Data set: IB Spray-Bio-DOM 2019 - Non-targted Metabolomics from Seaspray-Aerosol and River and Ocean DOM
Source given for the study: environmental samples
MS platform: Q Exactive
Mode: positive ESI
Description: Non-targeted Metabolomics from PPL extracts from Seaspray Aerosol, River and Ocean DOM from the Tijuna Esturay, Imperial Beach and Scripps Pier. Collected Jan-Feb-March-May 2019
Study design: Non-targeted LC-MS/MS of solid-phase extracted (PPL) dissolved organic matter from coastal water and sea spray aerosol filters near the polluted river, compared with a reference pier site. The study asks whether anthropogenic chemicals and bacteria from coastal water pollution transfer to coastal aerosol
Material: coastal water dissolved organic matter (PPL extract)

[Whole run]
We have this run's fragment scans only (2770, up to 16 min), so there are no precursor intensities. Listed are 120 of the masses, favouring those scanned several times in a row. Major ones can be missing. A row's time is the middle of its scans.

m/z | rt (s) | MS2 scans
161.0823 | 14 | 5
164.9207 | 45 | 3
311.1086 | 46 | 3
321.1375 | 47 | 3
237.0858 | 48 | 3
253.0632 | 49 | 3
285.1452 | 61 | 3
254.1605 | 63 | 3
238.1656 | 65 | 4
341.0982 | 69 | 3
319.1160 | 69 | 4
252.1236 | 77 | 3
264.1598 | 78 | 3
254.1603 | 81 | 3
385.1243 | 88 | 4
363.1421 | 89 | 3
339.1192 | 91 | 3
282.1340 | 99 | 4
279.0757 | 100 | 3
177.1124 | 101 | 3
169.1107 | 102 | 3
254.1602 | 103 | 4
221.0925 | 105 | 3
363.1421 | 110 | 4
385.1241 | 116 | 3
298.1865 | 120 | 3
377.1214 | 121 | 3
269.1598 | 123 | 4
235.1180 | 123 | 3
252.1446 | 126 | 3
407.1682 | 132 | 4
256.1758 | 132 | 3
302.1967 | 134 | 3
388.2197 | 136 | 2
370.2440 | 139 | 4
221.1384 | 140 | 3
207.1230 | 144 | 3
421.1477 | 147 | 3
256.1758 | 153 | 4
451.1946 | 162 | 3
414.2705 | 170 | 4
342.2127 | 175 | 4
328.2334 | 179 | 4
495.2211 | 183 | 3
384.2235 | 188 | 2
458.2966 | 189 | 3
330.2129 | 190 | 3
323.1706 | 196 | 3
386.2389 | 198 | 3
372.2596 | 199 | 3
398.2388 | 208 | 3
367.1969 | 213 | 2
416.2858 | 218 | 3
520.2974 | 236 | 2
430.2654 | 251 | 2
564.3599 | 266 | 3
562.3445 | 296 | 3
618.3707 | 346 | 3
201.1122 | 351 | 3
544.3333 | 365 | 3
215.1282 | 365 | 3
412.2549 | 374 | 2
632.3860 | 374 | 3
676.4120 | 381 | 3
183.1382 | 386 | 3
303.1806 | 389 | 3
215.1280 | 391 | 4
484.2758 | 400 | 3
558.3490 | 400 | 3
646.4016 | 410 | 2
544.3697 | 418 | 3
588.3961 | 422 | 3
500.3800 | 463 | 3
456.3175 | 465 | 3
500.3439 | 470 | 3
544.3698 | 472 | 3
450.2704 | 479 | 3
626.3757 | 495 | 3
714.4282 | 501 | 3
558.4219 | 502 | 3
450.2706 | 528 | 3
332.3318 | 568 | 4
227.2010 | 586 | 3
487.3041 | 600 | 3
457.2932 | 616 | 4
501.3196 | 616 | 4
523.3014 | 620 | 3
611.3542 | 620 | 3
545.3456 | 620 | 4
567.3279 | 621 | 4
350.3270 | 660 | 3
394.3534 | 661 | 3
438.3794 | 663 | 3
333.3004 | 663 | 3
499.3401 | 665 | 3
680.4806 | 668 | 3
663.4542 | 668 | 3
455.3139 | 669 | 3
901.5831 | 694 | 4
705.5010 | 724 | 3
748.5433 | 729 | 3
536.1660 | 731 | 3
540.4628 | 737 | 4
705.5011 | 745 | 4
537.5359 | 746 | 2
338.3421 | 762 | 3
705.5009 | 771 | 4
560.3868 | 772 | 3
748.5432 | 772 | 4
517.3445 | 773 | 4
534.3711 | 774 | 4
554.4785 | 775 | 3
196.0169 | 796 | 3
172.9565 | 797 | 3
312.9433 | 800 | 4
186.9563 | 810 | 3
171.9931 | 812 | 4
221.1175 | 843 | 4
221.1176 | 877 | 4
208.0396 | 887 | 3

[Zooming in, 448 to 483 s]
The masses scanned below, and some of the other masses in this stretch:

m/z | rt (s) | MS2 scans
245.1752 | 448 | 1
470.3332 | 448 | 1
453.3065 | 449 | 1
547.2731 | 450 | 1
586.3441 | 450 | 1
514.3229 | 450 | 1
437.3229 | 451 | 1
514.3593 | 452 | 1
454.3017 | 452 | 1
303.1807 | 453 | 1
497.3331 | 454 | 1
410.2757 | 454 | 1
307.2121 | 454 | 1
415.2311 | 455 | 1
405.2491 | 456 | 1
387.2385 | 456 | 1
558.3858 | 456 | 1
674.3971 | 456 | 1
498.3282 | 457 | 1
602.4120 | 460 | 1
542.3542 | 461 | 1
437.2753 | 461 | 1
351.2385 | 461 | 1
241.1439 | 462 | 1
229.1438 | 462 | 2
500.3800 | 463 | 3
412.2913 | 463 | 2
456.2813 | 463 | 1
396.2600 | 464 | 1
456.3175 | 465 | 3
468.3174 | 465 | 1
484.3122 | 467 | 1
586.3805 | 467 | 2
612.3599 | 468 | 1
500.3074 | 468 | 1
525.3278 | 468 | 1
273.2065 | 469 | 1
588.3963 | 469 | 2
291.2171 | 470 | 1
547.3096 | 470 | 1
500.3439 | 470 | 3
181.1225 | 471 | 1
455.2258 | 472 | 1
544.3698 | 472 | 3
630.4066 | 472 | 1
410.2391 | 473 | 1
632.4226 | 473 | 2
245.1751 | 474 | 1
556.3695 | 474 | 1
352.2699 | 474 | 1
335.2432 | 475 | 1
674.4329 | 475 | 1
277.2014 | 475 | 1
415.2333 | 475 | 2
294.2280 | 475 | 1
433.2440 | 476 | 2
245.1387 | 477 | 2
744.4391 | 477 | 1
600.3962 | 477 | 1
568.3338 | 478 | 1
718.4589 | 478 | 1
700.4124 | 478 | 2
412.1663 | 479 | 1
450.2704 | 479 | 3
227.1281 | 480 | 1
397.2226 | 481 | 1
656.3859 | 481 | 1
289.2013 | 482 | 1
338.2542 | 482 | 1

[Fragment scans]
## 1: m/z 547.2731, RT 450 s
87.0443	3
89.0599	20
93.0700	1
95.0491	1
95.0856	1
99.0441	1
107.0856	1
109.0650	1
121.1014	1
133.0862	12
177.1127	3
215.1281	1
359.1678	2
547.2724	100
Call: Ion C24H44NaO12+, likely [M+Na]+ of C24H44O12; structure open. Another ion of the same compound would help confirm this.
Assigned peaks:
- 547.2724 = C24H44NaO12+ (precursor)
- 359.1678 = C15H28NaO8+
- 215.1281 = C11H19O4+
- 121.1014 = C9H13+
- 109.0650 = C7H9O+
- 107.0856 = C8H11+
- 99.0441 = C5H7O2+
- 95.0856 = C7H11+
- 95.0491 = C6H7O+
- 93.0700 = C7H9+
- 89.0599 = C4H9O2+
- 87.0443 = C4H7O2+

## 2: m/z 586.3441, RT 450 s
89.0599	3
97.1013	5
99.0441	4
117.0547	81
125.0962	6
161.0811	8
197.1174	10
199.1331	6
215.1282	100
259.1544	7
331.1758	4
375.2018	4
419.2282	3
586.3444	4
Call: Ion C26H52NO13+, likely [M+NH4]+ of C26H48O13; structure open.
Assigned peaks:
- 586.3444 = C26H52NO13+ (precursor)
- 259.1544 = C13H23O5+
- 215.1282 = C11H19O4+
- 199.1331 = C11H19O3+
- 197.1174 = C11H17O3+
- 161.0811 = C7H13O4+
- 125.0962 = C8H13O+
- 117.0547 = C5H9O3+
- 97.1013 = C7H13+

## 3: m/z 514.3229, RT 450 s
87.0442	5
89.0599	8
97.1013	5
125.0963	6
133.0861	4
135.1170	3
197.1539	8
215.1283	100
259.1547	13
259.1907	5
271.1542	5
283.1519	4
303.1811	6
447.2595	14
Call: Ion C23H48NO11+, likely [M+NH4]+ of C23H44O11; structure open.
Assigned peaks:
- 447.2595 = C22H39O9+
- 271.1542 = C14H23O5+
- 259.1907 = C14H27O4+
- 259.1547 = C13H23O5+
- 215.1283 = C11H19O4+
- 197.1539 = C12H21O2+
- 125.0963 = C8H13O+
- 97.1013 = C7H13+
- 89.0599 = C4H9O2+
- 87.0442 = C4H7O2+

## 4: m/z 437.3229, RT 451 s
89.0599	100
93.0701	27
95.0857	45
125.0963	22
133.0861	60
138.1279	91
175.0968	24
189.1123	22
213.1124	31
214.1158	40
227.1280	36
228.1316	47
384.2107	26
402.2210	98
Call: Best ion formula, uncertain: C21H45N2O7+. Another ion of the same compound would help confirm this.
Assigned peaks:
- 227.1280 = C12H19O4+
- 213.1124 = C11H17O4+
- 189.1123 = C9H17O4+
- 175.0968 = C8H15O4+
- 138.1279 = C9H16N+
- 125.0963 = C8H13O+
- 95.0857 = C7H11+
- 93.0701 = C7H9+
- 89.0599 = C4H9O2+

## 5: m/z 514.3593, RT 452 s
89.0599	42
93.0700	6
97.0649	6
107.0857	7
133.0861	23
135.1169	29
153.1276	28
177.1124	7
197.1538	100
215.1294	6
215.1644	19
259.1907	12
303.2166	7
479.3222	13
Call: Ion C24H52NO10+, likely [M+NH4]+ of C24H48O10; structure open.
Assigned peaks:
- 479.3222 = C24H47O9+ (H2O + NH3 lost)
- 259.1907 = C14H27O4+
- 215.1644 = C12H23O3+
- 197.1538 = C12H21O2+
- 153.1276 = C10H17O+
- 135.1169 = C10H15+
- 107.0857 = C8H11+
- 97.0649 = C6H9O+
- 93.0700 = C7H9+
- 89.0599 = C4H9O2+
Chance of each structure for C24H48O10 [M+NH4]+:
- O=C(CCCCCCCCCO)OCCOCCOCCOCCOCCOCCOCCO (in silico), p=0.12
- something else, p=0.88

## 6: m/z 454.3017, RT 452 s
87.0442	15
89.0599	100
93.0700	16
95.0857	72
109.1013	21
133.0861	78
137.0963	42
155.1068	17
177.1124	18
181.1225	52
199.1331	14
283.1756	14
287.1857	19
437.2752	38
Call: Ion C21H44NO9+, likely [M+NH4]+ of C21H40O9; structure open.
Assigned peaks:
- 437.2752 = C21H41O9+ (NH3 lost)
- 283.1756 = C12H27O7+
- 199.1331 = C11H19O3+
- 181.1225 = C11H17O2+
- 155.1068 = C9H15O2+
- 137.0963 = C9H13O+
- 109.1013 = C8H13+
- 95.0857 = C7H11+
- 93.0700 = C7H9+
- 89.0599 = C4H9O2+
- 87.0442 = C4H7O2+

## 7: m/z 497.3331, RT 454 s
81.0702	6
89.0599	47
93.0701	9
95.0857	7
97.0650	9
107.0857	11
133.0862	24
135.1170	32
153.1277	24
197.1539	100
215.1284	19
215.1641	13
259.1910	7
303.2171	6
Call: Elutes with scan 5, and the two masses fit one molecule, C24H48O10, as [M+NH4]+ there and [M+H]+ here. So this ion is probably C24H49O10+.
Assigned peaks:
- 303.2171 = C16H31O5+
- 259.1910 = C14H27O4+
- 215.1641 = C12H23O3+
- 215.1284 = C11H19O4+
- 197.1539 = C12H21O2+
- 153.1277 = C10H17O+
- 135.1170 = C10H15+
- 107.0857 = C8H11+
- 97.0650 = C6H9O+
- 95.0857 = C7H11+
- 93.0701 = C7H9+
- 89.0599 = C4H9O2+
- 81.0702 = C6H9+

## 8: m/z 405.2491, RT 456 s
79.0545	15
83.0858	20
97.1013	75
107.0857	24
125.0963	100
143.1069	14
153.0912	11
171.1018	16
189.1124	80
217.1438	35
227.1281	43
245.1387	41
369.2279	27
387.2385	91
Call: Best ion formula, uncertain: C20H37O8+.
Assigned peaks:
- 387.2385 = C20H35O7+ (H2O lost)
- 369.2279 = C20H33O6+ (2 H2O lost)
- 245.1387 = C12H21O5+
- 227.1281 = C12H19O4+
- 217.1438 = C11H21O4+
- 189.1124 = C9H17O4+
- 171.1018 = C9H15O3+
- 153.0912 = C9H13O2+
- 143.1069 = C8H15O2+
- 125.0963 = C8H13O+
- 107.0857 = C8H11+
- 97.1013 = C7H13+
- 83.0858 = C6H11+
- 79.0545 = C6H7+

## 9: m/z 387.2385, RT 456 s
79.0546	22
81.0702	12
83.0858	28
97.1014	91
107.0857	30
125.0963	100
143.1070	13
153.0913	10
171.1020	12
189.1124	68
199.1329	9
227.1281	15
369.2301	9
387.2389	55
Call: Ion formula C20H35O7+; adduct and structure open.
Assigned peaks:
- 387.2389 = C20H35O7+ (precursor)
- 227.1281 = C12H19O4+
- 199.1329 = C11H19O3+
- 189.1124 = C9H17O4+
- 171.1020 = C9H15O3+
- 153.0913 = C9H13O2+
- 143.1070 = C8H15O2+
- 125.0963 = C8H13O+
- 107.0857 = C8H11+
- 97.1014 = C7H13+
- 83.0858 = C6H11+
- 81.0702 = C6H9+
- 79.0546 = C6H7+

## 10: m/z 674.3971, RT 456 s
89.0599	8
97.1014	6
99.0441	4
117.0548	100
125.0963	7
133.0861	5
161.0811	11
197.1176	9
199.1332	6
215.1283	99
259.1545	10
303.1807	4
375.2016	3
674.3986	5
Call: Ion C30H60NO15+, likely [M+NH4]+ of C30H56O15; structure open. Class: Carboxylic acids and derivatives.
Assigned peaks:
- 674.3986 = C30H60NO15+ (precursor)
- 303.1807 = C15H27O6+
- 259.1545 = C13H23O5+
- 215.1283 = C11H19O4+
- 199.1332 = C11H19O3+
- 197.1176 = C11H17O3+
- 161.0811 = C7H13O4+
- 125.0963 = C8H13O+
- 117.0548 = C5H9O3+
- 99.0441 = C5H7O2+
- 97.1014 = C7H13+
- 89.0599 = C4H9O2+
Chance of each structure for C30H56O15 [M+NH4]+:
- COC(=O)COCCOCCOCCOCCOCCOCCOCCOCCOCCOC(=O)CCCCCCCC(=O)O (in silico), p=0.16
- something else, p=0.84

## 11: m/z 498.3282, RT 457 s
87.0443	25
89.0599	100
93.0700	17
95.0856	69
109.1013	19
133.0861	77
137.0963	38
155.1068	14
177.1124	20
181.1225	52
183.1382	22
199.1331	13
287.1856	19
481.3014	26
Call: Ion C23H48NO10+, likely [M+NH4]+ of C23H44O10; structure open.
Assigned peaks:
- 481.3014 = C23H45O10+ (NH3 lost)
- 199.1331 = C11H19O3+
- 183.1382 = C11H19O2+
- 181.1225 = C11H17O2+
- 155.1068 = C9H15O2+
- 137.0963 = C9H13O+
- 109.1013 = C8H13+
- 95.0856 = C7H11+
- 93.0700 = C7H9+
- 89.0599 = C4H9O2+
- 87.0443 = C4H7O2+

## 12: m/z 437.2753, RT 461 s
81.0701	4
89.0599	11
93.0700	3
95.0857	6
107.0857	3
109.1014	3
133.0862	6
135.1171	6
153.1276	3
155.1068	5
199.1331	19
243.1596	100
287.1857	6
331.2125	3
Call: Best ion formula, uncertain: C21H41O9+. Another ion of the same compound would help confirm this.
Assigned peaks:
- 287.1857 = C15H27O5+
- 243.1596 = C13H23O4+
- 199.1331 = C11H19O3+
- 155.1068 = C9H15O2+
- 135.1171 = C10H15+
- 95.0857 = C7H11+
- 89.0599 = C4H9O2+

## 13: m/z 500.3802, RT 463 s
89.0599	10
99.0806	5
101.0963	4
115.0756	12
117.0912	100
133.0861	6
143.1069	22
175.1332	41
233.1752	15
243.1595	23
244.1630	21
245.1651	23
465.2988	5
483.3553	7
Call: Likely PPG (8), CC(O)COC(C)COC(C)COC(C)COC(C)COC(C)COC(C)COC(C)CO or a close isomer (C24H50O9, [M+NH4]+).
Assigned peaks:
- 243.1595 = C13H23O4+
- 233.1752 = C12H25O4+
- 175.1332 = C9H19O3+
- 143.1069 = C8H15O2+
- 117.0912 = C6H13O2+
- 115.0756 = C6H11O2+
- 99.0806 = C6H11O+
- 89.0599 = C4H9O2+
Chance of each structure for C24H50O9 [M+NH4]+:
- PPG (8), CC(O)COC(C)COC(C)COC(C)COC(C)COC(C)COC(C)COC(C)CO, p=0.39
- CC(O)COC(C)COC(C)COC(C)COCC(C)OCC(C)OCC(C)OCC(C)O, p=0.11
- OCCCOCCCOCCCOCCCOCCCOCCCOCCCOCCCO, p=0.07
- something else, p=0.43

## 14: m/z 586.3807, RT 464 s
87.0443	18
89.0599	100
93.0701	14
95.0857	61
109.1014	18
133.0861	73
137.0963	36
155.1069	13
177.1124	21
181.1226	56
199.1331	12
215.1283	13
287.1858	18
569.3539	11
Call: Best ion formula, uncertain: C27H56NO12+.
Assigned peaks:
- 569.3539 = C27H53O12+ (NH3 lost)
- 287.1858 = C15H27O5+
- 215.1283 = C11H19O4+
- 199.1331 = C11H19O3+
- 181.1226 = C11H17O2+
- 155.1069 = C9H15O2+
- 137.0963 = C9H13O+
- 109.1014 = C8H13+
- 95.0857 = C7H11+
- 93.0701 = C7H9+
- 89.0599 = C4H9O2+
- 87.0443 = C4H7O2+

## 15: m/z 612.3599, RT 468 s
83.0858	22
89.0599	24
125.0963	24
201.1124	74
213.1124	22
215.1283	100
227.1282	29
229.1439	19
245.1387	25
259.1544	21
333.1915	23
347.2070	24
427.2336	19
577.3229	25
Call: Best ion formula, uncertain: C28H54NO13+.
Assigned peaks:
- 577.3229 = C28H49O12+ (H2O + NH3 lost)
- 347.2070 = C17H31O7+
- 333.1915 = C16H29O7+
- 259.1544 = C13H23O5+
- 245.1387 = C12H21O5+
- 229.1439 = C12H21O4+
- 227.1282 = C12H19O4+
- 215.1283 = C11H19O4+
- 213.1124 = C11H17O4+
- 201.1124 = C10H17O4+
- 125.0963 = C8H13O+
- 89.0599 = C4H9O2+
- 83.0858 = C6H11+

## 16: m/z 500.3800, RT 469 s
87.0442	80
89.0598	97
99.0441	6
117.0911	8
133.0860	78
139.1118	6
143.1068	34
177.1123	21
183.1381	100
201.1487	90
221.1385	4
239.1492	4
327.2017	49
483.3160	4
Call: Ion C24H54NO9+, likely [M+NH4]+ of C24H50O9; structure open.
Assigned peaks:
- 327.2017 = C14H31O8+
- 201.1487 = C11H21O3+
- 183.1381 = C11H19O2+
- 143.1068 = C8H15O2+
- 139.1118 = C9H15O+
- 117.0911 = C6H13O2+
- 99.0441 = C5H7O2+
- 89.0598 = C4H9O2+
- 87.0442 = C4H7O2+

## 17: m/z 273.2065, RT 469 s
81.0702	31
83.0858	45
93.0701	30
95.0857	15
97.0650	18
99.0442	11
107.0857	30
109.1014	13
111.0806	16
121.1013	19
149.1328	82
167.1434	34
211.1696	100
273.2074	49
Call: Ion formula C15H29O4+; adduct and structure open.
Assigned peaks:
- 273.2074 = C15H29O4+ (precursor)
- 211.1696 = C13H23O2+ (C2H6O2 lost)
- 167.1434 = C11H19O+
- 149.1328 = C11H17+
- 121.1013 = C9H13+
- 111.0806 = C7H11O+
- 109.1014 = C8H13+
- 107.0857 = C8H11+
- 99.0442 = C5H7O2+
- 97.0650 = C6H9O+
- 95.0857 = C7H11+
- 93.0701 = C7H9+
- 83.0858 = C6H11+
- 81.0702 = C6H9+

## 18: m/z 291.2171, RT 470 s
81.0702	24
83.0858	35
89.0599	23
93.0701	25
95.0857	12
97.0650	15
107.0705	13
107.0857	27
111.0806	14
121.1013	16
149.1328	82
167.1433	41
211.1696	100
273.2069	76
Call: Ion C15H31O5+, likely [M+H]+ of C15H30O5; structure open.
Assigned peaks:
- 273.2069 = C15H29O4+ (H2O lost)
- 211.1696 = C13H23O2+
- 149.1328 = C11H17+
- 121.1013 = C9H13+
- 111.0806 = C7H11O+
- 107.0857 = C8H11+
- 107.0705 = C4H11O3+
- 97.0650 = C6H9O+
- 95.0857 = C7H11+
- 93.0701 = C7H9+
- 89.0599 = C4H9O2+
- 83.0858 = C6H11+
- 81.0702 = C6H9+

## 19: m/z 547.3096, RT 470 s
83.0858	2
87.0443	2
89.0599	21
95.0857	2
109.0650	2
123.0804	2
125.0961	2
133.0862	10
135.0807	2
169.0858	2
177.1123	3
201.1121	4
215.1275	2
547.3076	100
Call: Best ion formula, uncertain: C25H48NaO11+. Another ion of the same compound would help confirm this.
Assigned peaks:
- 547.3076 = C25H48NaO11+ (precursor)
- 215.1275 = C11H19O4+
- 201.1121 = C10H17O4+
- 169.0858 = C9H13O3+
- 135.0807 = C9H11O+
- 125.0961 = C8H13O+
- 123.0804 = C8H11O+
- 109.0650 = C7H9O+
- 95.0857 = C7H11+
- 89.0599 = C4H9O2+
- 87.0443 = C4H7O2+
- 83.0858 = C6H11+

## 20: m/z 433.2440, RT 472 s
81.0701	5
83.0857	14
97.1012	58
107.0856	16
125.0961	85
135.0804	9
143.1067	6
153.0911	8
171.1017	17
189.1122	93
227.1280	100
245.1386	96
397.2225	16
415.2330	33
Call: Best ion formula, uncertain: C21H37O9+.
Assigned peaks:
- 415.2330 = C21H35O8+ (H2O lost)
- 397.2225 = C21H33O7+ (2 H2O lost)
- 245.1386 = C12H21O5+
- 227.1280 = C12H19O4+
- 189.1122 = C9H17O4+
- 171.1017 = C9H15O3+
- 153.0911 = C9H13O2+
- 143.1067 = C8H15O2+
- 135.0804 = C9H11O+
- 125.0961 = C8H13O+
- 107.0856 = C8H11+
- 97.1012 = C7H13+
- 83.0857 = C6H11+
- 81.0701 = C6H9+

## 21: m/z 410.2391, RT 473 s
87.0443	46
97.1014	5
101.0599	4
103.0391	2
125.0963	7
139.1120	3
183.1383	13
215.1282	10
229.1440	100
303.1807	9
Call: Best ion formula, uncertain: C18H36NO9+.
Assigned peaks:
- 303.1807 = C15H27O6+
- 229.1440 = C12H21O4+
- 215.1282 = C11H19O4+
- 183.1383 = C11H19O2+
- 125.0963 = C8H13O+
- 101.0599 = C5H9O2+
- 97.1014 = C7H13+
- 87.0443 = C4H7O2+
Chance of each structure for C18H32O9 [M+NH4]+:
- CCCCCC(CC(=O)OC(C)CC(=O)O)OC1OC(C)C(O)C(O)C1O, p=0.10
- something else, p=0.90

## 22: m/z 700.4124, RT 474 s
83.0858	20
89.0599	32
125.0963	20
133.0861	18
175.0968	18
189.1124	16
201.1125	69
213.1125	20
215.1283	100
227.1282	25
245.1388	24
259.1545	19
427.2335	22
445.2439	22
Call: Ion C32H62NO15+, likely [M+NH4]+ of C32H58O15; structure open. This scan alone may not settle the call.
Assigned peaks:
- 259.1545 = C13H23O5+
- 245.1388 = C12H21O5+
- 227.1282 = C12H19O4+
- 215.1283 = C11H19O4+
- 213.1125 = C11H17O4+
- 201.1125 = C10H17O4+
- 189.1124 = C9H17O4+
- 175.0968 = C8H15O4+
- 125.0963 = C8H13O+
- 89.0599 = C4H9O2+
- 83.0858 = C6H11+

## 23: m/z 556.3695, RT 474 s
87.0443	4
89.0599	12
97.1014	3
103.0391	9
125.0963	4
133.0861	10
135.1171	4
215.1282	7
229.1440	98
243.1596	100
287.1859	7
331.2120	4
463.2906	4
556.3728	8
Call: Ion C26H54NO11+, likely [M+NH4]+ of C26H50O11; structure open.
Assigned peaks:
- 556.3728 = C26H54NO11+ (precursor)
- 287.1859 = C15H27O5+
- 243.1596 = C13H23O4+
- 229.1440 = C12H21O4+
- 215.1282 = C11H19O4+
- 135.1171 = C10H15+
- 125.0963 = C8H13O+
- 103.0391 = C4H7O3+
- 89.0599 = C4H9O2+
- 87.0443 = C4H7O2+

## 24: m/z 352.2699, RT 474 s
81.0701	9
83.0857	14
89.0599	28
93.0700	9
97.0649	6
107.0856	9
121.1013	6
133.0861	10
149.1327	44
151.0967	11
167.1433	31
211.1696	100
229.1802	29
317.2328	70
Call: Ion C17H38NO6+, likely [M+NH4]+ of C17H34O6; structure open.
Assigned peaks:
- 317.2328 = C17H33O5+ (H2O + NH3 lost)
- 167.1433 = C11H19O+
- 151.0967 = C6H15O4+
- 149.1327 = C11H17+
- 121.1013 = C9H13+
- 107.0856 = C8H11+
- 97.0649 = C6H9O+
- 93.0700 = C7H9+
- 89.0599 = C4H9O2+
- 83.0857 = C6H11+
- 81.0701 = C6H9+
Chance of each structure for C17H34O6 [M+NH4]+:
- O=C(CCCCCCCCCCO)OCCOCCOCCO (in silico), p=0.12
- something else, p=0.88

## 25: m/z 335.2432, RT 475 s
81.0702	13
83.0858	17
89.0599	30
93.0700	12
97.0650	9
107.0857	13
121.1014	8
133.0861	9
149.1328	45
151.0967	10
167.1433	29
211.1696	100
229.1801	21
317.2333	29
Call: Elutes with scan 24, and together they fit one molecule, C17H34O6, as [M+NH4]+ there and [M+H]+ here. So this ion is probably C17H35O6+.
Assigned peaks:
- 317.2333 = C17H33O5+ (H2O lost)
- 229.1801 = C13H25O3+
- 167.1433 = C11H19O+
- 151.0967 = C6H15O4+
- 149.1328 = C11H17+
- 121.1014 = C9H13+
- 107.0857 = C8H11+
- 97.0650 = C6H9O+
- 93.0700 = C7H9+
- 89.0599 = C4H9O2+
- 83.0858 = C6H11+
- 81.0702 = C6H9+

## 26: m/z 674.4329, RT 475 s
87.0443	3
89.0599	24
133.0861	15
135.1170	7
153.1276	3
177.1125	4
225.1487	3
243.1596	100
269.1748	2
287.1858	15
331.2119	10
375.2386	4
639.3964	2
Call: Ion C31H64NO14+, likely [M+NH4]+ of C31H60O14; structure open.
Assigned peaks:
- 331.2119 = C17H31O6+
- 287.1858 = C15H27O5+
- 243.1596 = C13H23O4+
- 135.1170 = C10H15+
- 89.0599 = C4H9O2+
Chance of each structure for C31H60O14 [M+NH4]+:
- O=C(O)CCCCCCCCCC(=O)OCCOCCOCCOCCOCCOCCOCCOCCOCCOCCO (in silico), p=0.09
- O=C(CCCCCCCCCC(=O)OCCOCCOCCOCCOCCOCCO)OCCOCCOCCOCCO (in silico), p=0.03
- something else, p=0.88

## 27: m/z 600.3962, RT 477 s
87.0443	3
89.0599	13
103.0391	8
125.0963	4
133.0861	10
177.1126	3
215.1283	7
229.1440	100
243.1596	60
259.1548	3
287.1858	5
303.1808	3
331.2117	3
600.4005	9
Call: Ion C28H58NO12+, likely [M+NH4]+ of C28H54O12; structure open.
Assigned peaks:
- 600.4005 = C28H58NO12+ (precursor)
- 287.1858 = C15H27O5+
- 243.1596 = C13H23O4+
- 229.1440 = C12H21O4+
- 215.1283 = C11H19O4+
- 125.0963 = C8H13O+
- 103.0391 = C4H7O3+
- 89.0599 = C4H9O2+

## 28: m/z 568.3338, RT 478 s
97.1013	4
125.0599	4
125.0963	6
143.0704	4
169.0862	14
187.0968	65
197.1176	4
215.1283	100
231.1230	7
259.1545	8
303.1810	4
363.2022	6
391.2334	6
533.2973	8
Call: Ion C26H50NO12+, likely [M+NH4]+ of C26H46O12; structure open.
Assigned peaks:
- 533.2973 = C26H45O11+ (H2O + NH3 lost)
- 391.2334 = C19H35O8+
- 363.2022 = C17H31O8+
- 259.1545 = C13H23O5+
- 231.1230 = C11H19O5+
- 215.1283 = C11H19O4+
- 197.1176 = C11H17O3+
- 187.0968 = C9H15O4+
- 169.0862 = C9H13O3+
- 143.0704 = C7H11O3+
- 125.0963 = C8H13O+
- 97.1013 = C7H13+
Chance of each structure for C26H46O12 [M+NH4]+:
- O=C(O)CCCCCCCC(=O)OCCOCCOCCOCCOCCOC(=O)CCCCCC(=O)O (in silico), p=0.10
- something else, p=0.90

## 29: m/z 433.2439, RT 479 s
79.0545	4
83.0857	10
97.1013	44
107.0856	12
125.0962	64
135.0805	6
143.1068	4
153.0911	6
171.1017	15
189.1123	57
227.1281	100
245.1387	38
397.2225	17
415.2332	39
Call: Probably not a sample metabolite as such: magnesium adduct ion, MgC18H39N3O5S+.

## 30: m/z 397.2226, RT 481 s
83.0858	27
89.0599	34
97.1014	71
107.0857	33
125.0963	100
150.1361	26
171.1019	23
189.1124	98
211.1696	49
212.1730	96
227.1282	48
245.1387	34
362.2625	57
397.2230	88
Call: Best ion formula, uncertain: C21H33O7+.
Assigned peaks:
- 397.2230 = C21H33O7+ (precursor)
- 245.1387 = C12H21O5+
- 227.1282 = C12H19O4+
- 211.1696 = C13H23O2+
- 189.1124 = C9H17O4+
- 171.1019 = C9H15O3+
- 125.0963 = C8H13O+
- 107.0857 = C8H11+
- 97.1014 = C7H13+
- 89.0599 = C4H9O2+
- 83.0858 = C6H11+

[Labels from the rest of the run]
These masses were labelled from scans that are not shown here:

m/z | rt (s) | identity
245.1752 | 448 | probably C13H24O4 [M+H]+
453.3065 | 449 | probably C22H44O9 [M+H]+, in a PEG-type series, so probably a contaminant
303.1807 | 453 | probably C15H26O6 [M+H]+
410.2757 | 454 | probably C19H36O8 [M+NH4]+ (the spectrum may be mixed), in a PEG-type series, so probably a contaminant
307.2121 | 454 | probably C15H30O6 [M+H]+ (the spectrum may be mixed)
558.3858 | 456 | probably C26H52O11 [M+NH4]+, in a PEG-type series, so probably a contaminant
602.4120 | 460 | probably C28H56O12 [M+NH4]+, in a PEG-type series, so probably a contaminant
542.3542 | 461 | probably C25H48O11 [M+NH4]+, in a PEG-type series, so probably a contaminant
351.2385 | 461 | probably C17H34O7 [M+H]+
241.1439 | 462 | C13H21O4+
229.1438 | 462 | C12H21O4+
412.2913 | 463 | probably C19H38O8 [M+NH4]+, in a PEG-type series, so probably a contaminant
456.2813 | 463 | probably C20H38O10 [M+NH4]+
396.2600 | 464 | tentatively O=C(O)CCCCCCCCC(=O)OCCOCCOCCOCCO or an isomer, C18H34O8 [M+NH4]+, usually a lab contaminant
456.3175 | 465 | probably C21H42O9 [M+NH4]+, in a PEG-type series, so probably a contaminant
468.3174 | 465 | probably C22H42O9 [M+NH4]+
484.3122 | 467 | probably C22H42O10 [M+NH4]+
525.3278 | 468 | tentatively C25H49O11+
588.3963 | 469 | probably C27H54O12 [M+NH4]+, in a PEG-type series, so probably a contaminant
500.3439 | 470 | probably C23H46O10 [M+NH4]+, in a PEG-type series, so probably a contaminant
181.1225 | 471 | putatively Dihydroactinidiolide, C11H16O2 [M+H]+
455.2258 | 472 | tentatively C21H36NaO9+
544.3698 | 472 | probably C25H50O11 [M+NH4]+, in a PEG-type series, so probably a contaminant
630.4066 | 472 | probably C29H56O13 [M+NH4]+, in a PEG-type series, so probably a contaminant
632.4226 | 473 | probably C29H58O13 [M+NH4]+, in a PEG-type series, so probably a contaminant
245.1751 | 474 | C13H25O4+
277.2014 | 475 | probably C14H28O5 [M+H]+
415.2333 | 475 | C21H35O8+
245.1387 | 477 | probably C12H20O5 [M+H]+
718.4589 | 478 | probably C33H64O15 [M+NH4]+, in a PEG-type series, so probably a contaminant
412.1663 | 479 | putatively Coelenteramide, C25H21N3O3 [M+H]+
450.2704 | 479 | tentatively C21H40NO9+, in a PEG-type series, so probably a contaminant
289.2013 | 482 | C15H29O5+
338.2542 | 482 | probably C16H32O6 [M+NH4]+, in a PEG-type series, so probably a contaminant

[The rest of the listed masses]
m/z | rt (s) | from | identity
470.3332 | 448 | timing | probably [M+NH4]+ of the molecule that gives 453.3065 (C22H44O9), in a PEG-type series, so probably a contaminant
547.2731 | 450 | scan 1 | probably C24H44O12 [M+Na]+
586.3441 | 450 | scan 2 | probably C26H48O13 [M+NH4]+
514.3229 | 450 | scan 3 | probably C23H44O11 [M+NH4]+, in a PEG-type series, so probably a contaminant
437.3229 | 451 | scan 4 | tentatively C21H45N2O7+
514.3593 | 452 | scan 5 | probably C24H48O10 [M+NH4]+, in a PEG-type series, so probably a contaminant
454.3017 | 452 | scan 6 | probably C21H40O9 [M+NH4]+, in a PEG-type series, so probably a contaminant
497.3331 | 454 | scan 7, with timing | probably [M+H]+ of the molecule that gives 514.3593 (C24H48O10), in a PEG-type series, so probably a contaminant
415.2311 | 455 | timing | probably [M+Na]+ of the molecule that gives 410.2757 (C19H36O8), in a PEG-type series, so probably a contaminant
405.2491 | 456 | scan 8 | tentatively C20H37O8+
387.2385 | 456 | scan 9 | C20H35O7+
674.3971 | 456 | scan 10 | probably C30H56O15 [M+NH4]+
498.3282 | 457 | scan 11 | probably C23H44O10 [M+NH4]+, in a PEG-type series, so probably a contaminant
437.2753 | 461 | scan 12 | tentatively C21H41O9+
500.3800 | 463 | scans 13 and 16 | likely PPG (8) or an isomer, C24H50O9 [M+NH4]+, usually a lab contaminant
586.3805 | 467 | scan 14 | tentatively C27H56NO12+, in a PEG-type series, so probably a contaminant
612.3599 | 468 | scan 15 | tentatively C28H54NO13+, in a PEG-type series, so probably a contaminant
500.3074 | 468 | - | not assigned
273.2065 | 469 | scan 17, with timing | probably [M+H-H2O]+ of the molecule that gives 291.2171 (C15H30O5)
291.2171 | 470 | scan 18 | probably C15H30O5 [M+H]+
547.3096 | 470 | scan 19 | tentatively C25H48NaO11+
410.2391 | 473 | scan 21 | tentatively C18H36NO9+
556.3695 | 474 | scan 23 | probably C26H50O11 [M+NH4]+
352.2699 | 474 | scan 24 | probably C17H34O6 [M+NH4]+, in a PEG-type series, so probably a contaminant
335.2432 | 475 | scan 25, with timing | probably [M+H]+ of the molecule that gives 352.2699 (C17H34O6), in a PEG-type series, so probably a contaminant
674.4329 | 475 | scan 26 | probably C31H60O14 [M+NH4]+, in a PEG-type series, so probably a contaminant
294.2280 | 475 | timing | probably [M+NH4]+ of the molecule that gives 277.2014 (C14H28O5)
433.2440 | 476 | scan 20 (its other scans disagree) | tentatively C21H37O9+
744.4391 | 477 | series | likely a PEG-type polymer or detergent, one of a series with steps of C2H4O
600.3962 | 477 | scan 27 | probably C28H54O12 [M+NH4]+
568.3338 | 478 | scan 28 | probably C26H46O12 [M+NH4]+, in a PEG-type series, so probably a contaminant
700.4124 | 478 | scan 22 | probably C32H58O15 [M+NH4]+, in a PEG-type series, so probably a contaminant
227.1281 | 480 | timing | probably [M+H-H2O]+ of the molecule that gives 245.1387 (C12H20O5)
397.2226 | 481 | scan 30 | tentatively C21H33O7+
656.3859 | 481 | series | likely a PEG-type polymer or detergent, one of a series with steps of C2H4O

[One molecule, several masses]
- At 449 s, 2 masses probably come from one molecule, C22H44O9, in a PEG-type series, so probably a contaminant: 453.3065 [M+H]+ and 470.3332 [M+NH4]+.
- At 452 s, 2 masses probably come from one molecule, C24H48O10, in a PEG-type series, so probably a contaminant: 514.3593 [M+NH4]+ and 497.3331 [M+H]+.
- At 454 s, 2 masses probably come from one molecule, C19H36O8, in a PEG-type series, so probably a contaminant: 410.2757 [M+NH4]+ and 415.2311 [M+Na]+.
- At 470 s, 2 masses probably come from one molecule, C15H30O5: 291.2171 [M+H]+ and 273.2065 [M+H-H2O]+.
- At 474 s, 2 masses probably come from one molecule, C17H34O6, in a PEG-type series, so probably a contaminant: 352.2699 [M+NH4]+ and 335.2432 [M+H]+.
- At 475 s, 2 masses probably come from one molecule, C14H28O5: 277.2014 [M+H]+ and 294.2280 [M+NH4]+.
- At 477 s, 2 masses probably come from one molecule, C12H20O5: 245.1387 [M+H]+ and 227.1281 [M+H-H2O]+.